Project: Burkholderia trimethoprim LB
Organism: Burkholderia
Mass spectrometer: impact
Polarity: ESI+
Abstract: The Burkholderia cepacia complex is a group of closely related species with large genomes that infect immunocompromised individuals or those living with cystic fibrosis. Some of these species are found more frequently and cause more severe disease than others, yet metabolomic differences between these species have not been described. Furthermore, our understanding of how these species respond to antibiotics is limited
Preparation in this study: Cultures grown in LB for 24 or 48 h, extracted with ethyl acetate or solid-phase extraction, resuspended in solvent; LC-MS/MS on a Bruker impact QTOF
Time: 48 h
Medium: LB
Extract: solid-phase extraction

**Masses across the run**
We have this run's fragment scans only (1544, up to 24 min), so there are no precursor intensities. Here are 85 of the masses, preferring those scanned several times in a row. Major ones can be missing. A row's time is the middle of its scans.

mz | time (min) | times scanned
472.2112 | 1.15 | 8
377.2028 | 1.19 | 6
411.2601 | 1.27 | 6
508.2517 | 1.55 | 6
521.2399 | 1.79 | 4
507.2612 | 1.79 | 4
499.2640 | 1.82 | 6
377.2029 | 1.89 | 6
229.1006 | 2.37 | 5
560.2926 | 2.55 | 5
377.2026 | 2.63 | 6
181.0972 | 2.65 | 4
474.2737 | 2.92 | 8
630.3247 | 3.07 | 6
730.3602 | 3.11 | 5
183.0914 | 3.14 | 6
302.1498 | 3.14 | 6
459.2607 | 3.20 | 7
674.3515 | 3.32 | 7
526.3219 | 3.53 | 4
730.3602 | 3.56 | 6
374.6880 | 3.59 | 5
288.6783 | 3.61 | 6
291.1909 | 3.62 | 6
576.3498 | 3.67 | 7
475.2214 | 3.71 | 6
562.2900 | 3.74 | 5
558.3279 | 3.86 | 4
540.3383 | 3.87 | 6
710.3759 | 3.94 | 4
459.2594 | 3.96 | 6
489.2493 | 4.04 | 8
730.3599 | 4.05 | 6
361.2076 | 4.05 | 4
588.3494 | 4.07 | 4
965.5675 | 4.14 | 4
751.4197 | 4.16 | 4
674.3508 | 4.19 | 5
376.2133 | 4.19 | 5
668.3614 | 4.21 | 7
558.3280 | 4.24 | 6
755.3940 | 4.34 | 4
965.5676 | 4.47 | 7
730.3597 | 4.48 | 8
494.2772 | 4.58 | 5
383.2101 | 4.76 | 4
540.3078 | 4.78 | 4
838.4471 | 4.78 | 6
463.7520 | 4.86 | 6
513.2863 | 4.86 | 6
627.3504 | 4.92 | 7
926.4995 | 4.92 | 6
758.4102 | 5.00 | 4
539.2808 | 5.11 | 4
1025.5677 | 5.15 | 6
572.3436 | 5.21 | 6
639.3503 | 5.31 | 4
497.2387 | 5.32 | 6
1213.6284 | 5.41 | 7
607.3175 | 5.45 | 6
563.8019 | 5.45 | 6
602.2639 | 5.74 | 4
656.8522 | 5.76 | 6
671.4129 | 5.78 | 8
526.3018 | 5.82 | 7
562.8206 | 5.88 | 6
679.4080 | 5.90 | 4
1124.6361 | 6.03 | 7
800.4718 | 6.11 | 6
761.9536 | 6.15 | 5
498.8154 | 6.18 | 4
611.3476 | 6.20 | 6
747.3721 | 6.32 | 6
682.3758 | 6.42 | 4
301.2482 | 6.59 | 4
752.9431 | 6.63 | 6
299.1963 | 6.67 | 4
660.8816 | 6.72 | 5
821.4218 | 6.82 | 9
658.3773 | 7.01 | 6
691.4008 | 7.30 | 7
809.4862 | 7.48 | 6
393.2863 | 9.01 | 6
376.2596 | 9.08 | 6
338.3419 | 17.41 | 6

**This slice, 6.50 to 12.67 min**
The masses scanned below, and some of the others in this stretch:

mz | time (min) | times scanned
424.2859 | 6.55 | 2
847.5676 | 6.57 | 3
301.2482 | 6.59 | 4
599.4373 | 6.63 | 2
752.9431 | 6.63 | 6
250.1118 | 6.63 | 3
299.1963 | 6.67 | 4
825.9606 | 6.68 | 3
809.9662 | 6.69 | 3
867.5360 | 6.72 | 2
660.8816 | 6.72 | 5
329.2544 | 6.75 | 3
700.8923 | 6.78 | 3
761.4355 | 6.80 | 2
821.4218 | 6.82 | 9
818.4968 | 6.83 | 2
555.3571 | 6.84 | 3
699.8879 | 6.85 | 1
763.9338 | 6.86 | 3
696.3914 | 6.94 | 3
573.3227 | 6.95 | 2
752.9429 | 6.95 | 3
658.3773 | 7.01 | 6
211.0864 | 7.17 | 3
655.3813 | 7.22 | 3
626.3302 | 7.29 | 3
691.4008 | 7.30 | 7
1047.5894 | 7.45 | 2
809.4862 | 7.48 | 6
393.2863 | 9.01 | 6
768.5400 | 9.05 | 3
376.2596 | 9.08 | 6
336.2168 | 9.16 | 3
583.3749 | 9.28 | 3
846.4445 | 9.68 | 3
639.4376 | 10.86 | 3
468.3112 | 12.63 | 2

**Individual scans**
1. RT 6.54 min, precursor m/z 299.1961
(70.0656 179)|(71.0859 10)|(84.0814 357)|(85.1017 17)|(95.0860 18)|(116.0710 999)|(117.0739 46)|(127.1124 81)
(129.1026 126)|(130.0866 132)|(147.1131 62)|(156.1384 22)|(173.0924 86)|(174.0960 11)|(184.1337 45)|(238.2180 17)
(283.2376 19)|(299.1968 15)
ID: [M+H]+ of C15H26N2O4; probably 1-[2-(octanoylamino)acetyl]pyrrolidine-2-carboxylic acid, CCCCCCCC(=O)NCC(=O)N1CCCC1C(=O)O or a near isomer. (p = 0.76). Class: Carboxylic acids and derivatives.
Peak formulas, by exact mass:
m/z 70.0656 C4H8N+
m/z 84.0814 C5H10N+
m/z 116.0710 C5H10NO2+ (loss of C10H17NO2)
m/z 127.1124 C8H15O+ (loss of C7H12N2O3)
m/z 129.1026 C6H13N2O+ (loss of C9H14O3)
m/z 130.0866 C6H12NO2+ (loss of C9H15NO2)
m/z 147.1131 C6H15N2O2+ (loss of C9H12O2)
m/z 173.0924 C7H13N2O3+ (loss of C8H14O)
m/z 184.1337 C10H18NO2+ (loss of C5H9NO2)
m/z 299.1968 C15H27N2O4+ (precursor)

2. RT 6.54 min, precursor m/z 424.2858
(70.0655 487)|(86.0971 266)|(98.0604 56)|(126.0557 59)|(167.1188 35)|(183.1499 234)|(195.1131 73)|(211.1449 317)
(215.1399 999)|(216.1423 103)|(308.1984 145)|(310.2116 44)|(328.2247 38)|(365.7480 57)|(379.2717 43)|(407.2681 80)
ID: Fragments with one fitting formula: 98.0604 C5H8NO+, 86.0971 C5H12N+, 70.0655 C4H8N+. Often a marker: 86.0971 (leucine or isoleucine immonium), 70.0655 (proline immonium); isomers are possible. No confident formula. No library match.

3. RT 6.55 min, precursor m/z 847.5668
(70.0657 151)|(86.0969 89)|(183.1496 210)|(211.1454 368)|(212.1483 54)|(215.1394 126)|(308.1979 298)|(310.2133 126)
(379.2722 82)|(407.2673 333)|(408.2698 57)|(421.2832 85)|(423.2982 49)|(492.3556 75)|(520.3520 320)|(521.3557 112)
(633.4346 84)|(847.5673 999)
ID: Fragments with one fitting formula: 86.0969 C5H12N+, 70.0657 C4H8N+. Often a marker: 86.0969 (leucine or isoleucine immonium), 70.0657 (proline immonium); isomers are possible. No confident formula. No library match.

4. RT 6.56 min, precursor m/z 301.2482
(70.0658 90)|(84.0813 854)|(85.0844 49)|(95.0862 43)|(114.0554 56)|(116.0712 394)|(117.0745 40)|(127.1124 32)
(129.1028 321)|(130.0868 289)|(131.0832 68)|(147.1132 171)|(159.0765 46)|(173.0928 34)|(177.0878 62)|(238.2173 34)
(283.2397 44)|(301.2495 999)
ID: Composition C16H33N2O3+; not identified further. (p = 1.00). Class: Carboxylic acids and derivatives.
Peak formulas, by exact mass:
m/z 70.0658 C4H8N+
m/z 84.0813 C5H10N+
m/z 95.0862 C7H11+
m/z 114.0554 C5H8NO2+ (loss of C11H25NO)
m/z 116.0712 C5H10NO2+ (loss of C11H23NO)
m/z 129.1028 C6H13N2O+ (loss of C10H20O2)
m/z 130.0868 C6H12NO2+ (loss of C10H21NO)
m/z 147.1132 C6H15N2O2+ (loss of C10H18O)
m/z 159.0765 C6H11N2O3+ (loss of C10H22)
m/z 238.2173 C15H28NO+ (loss of CH5NO2)
m/z 301.2495 C16H33N2O3+ (precursor)

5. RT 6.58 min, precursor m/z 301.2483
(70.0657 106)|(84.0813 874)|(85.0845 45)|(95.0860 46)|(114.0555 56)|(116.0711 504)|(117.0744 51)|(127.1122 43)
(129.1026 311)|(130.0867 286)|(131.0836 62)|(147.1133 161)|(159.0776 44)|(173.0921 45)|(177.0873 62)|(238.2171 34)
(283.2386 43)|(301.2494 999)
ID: Composition C16H33N2O3+; not identified further. (p = 1.00). Class: Carboxylic acids and derivatives.
Peak formulas, by exact mass:
m/z 70.0657 C4H8N+
m/z 84.0813 C5H10N+
m/z 95.0860 C7H11+
m/z 114.0555 C5H8NO2+ (loss of C11H25NO)
m/z 116.0711 C5H10NO2+ (loss of C11H23NO)
m/z 127.1122 C8H15O+ (loss of C8H18N2O2)
m/z 129.1026 C6H13N2O+ (loss of C10H20O2)
m/z 130.0867 C6H12NO2+ (loss of C10H21NO)
m/z 147.1133 C6H15N2O2+ (loss of C10H18O)
m/z 173.0921 C7H13N2O3+ (loss of C9H20)
m/z 283.2386 C16H31N2O2+ (loss of H2O)
m/z 301.2494 C16H33N2O3+ (precursor)

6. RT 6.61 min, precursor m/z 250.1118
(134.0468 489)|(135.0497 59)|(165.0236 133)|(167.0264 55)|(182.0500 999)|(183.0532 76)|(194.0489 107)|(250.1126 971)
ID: Likely formula C11H15N5S ([M+H]+, ion C11H16N5S+). (p = 0.98). Class: Imidazopyrimidines.
Peak formulas, by exact mass:
m/z 134.0468 C5H4N5+ (loss of C6H12S)
m/z 165.0236 C6H5N4S+ (loss of C5H11N)
m/z 182.0500 C6H8N5S+ (loss of C5H8)
m/z 194.0489 C7H8N5S+ (loss of C4H8)
m/z 250.1126 C11H16N5S+ (precursor)
Ranked candidates for C11H15N5S [M+H]+:
N-(3-methylbut-2-enyl)-2-methylsulfanyl-7H-purin-6-amine, CSc1nc(NCC=C(C)C)c2[nH]cnc2n1 0.34
not listed 0.66

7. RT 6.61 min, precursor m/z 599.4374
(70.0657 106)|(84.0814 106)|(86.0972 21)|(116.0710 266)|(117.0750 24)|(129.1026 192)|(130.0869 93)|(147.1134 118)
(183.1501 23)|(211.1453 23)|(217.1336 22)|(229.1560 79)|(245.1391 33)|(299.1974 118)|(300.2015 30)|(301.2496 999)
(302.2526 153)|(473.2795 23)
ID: Fragments with one fitting formula: 147.1134 C6H15N2O2+, 130.0869 C6H12NO2+, 129.1026 C6H13N2O+, 116.0710 C5H10NO2+, 84.0814 C5H10N+, 70.0657 C4H8N+. No confident formula. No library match.

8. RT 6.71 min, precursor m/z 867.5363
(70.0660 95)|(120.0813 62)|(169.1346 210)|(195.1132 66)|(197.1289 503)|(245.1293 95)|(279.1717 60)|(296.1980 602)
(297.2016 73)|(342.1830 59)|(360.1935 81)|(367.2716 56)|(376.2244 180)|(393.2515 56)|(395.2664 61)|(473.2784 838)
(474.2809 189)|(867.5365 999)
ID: Tentative composition C45H71N8O9+. (p = 0.66).
Peak formulas, by exact mass:
m/z 70.0660 C4H8N+
m/z 120.0813 C8H10N+
m/z 169.1346 C9H17N2O+
m/z 195.1132 C10H15N2O2+
m/z 197.1289 C10H17N2O2+
m/z 245.1293 C14H17N2O2+
m/z 393.2515 C21H29N8+
m/z 867.5365 C45H71N8O9+ (precursor)

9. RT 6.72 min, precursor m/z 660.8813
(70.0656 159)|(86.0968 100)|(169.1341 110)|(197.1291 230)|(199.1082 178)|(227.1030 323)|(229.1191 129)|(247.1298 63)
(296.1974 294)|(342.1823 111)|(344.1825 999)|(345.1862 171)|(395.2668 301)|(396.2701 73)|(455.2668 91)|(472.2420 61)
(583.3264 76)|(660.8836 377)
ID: Fragments with one fitting formula: 169.1341 C9H17N2O+, 86.0968 C5H12N+, 70.0656 C4H8N+. Often a marker: 70.0656 (proline immonium); isomers are possible. No confident formula. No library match.

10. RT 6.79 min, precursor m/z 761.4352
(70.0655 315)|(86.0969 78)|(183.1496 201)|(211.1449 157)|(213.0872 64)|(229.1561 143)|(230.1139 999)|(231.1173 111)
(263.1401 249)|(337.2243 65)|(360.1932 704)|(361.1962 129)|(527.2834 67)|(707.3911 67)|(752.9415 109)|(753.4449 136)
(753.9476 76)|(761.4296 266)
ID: Fragments with one fitting formula: 86.0969 C5H12N+, 70.0655 C4H8N+. Often a marker: 70.0655 (proline immonium); isomers are possible. No confident formula. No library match.

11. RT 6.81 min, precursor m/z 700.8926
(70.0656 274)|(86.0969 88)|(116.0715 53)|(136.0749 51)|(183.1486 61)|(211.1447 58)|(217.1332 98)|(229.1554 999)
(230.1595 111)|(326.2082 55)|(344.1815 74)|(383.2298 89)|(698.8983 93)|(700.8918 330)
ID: Fragments with one fitting formula: 86.0969 C5H12N+, 70.0656 C4H8N+. Often a marker: 70.0656 (proline immonium); isomers are possible. No confident formula. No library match.

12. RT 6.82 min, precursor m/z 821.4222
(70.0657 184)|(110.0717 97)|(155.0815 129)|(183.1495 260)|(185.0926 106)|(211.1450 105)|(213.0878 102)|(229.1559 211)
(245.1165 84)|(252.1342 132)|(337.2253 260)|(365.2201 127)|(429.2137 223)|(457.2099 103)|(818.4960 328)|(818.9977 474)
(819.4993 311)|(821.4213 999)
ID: Tentative composition C41H57N8O10+. (p = 0.61).
Peak formulas, by exact mass:
m/z 70.0657 C4H8N+
m/z 110.0717 C5H8N3+
m/z 155.0815 C7H11N2O2+
m/z 183.1495 C10H19N2O+
m/z 185.0926 C8H13N2O3+
m/z 211.1450 C11H19N2O2+
m/z 245.1165 C15H17O3+
m/z 252.1342 C12H18N3O3+
m/z 365.2201 C19H25N8+
m/z 821.4213 C41H57N8O10+ (precursor)

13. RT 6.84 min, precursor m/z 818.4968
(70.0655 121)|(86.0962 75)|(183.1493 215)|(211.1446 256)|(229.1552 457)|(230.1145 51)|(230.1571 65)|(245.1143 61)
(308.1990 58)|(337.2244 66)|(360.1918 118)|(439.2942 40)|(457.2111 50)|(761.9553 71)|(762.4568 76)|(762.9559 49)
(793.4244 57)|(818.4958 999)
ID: Fragments with one fitting formula: 86.0962 C5H12N+, 70.0655 C4H8N+. Often a marker: 86.0962 (leucine or isoleucine immonium), 70.0655 (proline immonium); isomers are possible. No confident formula. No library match.

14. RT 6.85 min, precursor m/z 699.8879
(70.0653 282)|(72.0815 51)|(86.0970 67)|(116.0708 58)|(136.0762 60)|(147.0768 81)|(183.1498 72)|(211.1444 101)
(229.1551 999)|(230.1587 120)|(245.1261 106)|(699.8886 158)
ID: Fragments with one fitting formula: 147.0768 C5H11N2O3+, 136.0762 C8H10NO+, 116.0708 C5H10NO2+, 86.0970 C5H12N+, 70.0653 C4H8N+. Often a marker: 70.0653 (proline immonium); isomers are possible. No confident formula. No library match.

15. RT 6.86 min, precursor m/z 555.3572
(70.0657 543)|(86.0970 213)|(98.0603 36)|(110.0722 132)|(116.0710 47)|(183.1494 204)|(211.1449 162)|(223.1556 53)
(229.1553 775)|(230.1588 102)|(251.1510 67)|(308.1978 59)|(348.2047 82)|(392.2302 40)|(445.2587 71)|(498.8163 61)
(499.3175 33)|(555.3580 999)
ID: Fragments with one fitting formula: 116.0710 C5H10NO2+, 86.0970 C5H12N+, 70.0657 C4H8N+. Often a marker: 86.0970 (leucine or isoleucine immonium), 70.0657 (proline immonium); isomers are possible. No confident formula. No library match.

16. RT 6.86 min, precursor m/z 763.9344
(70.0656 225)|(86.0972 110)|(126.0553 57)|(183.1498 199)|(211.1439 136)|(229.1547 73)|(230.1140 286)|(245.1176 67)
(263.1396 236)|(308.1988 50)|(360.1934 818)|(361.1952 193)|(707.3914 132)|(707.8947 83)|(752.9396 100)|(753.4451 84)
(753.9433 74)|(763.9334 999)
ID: Fragments with one fitting formula: 126.0553 C6H8NO2+, 70.0656 C4H8N+. Often a marker: 70.0656 (proline immonium); isomers are possible. No confident formula. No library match.

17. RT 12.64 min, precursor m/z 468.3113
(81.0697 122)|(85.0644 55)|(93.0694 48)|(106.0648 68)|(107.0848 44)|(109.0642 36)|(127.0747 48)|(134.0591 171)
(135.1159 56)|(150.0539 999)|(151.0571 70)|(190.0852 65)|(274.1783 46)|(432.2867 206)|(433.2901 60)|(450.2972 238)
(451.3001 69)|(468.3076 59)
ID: Fragments with one fitting formula: 106.0648 C7H8N+, 81.0697 C6H9+. No confident formula. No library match.

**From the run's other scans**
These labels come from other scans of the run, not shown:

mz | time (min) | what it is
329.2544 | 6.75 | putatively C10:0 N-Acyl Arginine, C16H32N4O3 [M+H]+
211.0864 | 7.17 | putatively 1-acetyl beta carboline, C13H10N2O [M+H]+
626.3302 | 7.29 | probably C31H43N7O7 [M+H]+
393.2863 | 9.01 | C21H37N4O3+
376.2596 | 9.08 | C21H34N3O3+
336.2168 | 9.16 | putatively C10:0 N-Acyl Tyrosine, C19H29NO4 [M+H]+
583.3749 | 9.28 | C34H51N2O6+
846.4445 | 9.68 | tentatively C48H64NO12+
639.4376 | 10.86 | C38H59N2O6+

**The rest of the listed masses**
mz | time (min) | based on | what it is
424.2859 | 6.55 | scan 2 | not assigned
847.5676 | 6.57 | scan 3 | not assigned
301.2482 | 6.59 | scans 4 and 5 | C16H33N2O3+
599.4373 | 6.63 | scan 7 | not assigned
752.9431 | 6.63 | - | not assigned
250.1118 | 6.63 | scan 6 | probably C11H15N5S [M+H]+
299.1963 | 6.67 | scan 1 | likely 1-[2-(octanoylamino)acetyl]pyrrolidine-2-carboxylic acid or an isomer, C15H26N2O4 [M+H]+
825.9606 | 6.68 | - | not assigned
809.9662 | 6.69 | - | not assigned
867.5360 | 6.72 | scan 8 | tentatively C45H71N8O9+
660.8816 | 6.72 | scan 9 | not assigned
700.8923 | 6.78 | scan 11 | not assigned
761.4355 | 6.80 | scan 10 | not assigned
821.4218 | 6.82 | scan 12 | tentatively C41H57N8O10+
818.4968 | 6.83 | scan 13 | not assigned
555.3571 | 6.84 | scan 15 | not assigned
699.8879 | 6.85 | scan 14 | not assigned
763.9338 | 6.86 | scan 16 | not assigned
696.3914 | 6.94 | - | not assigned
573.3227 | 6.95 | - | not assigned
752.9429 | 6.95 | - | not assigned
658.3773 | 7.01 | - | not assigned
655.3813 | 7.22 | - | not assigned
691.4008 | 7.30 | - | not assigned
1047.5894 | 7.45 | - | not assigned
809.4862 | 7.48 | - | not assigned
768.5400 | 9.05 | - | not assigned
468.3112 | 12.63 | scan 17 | not assigned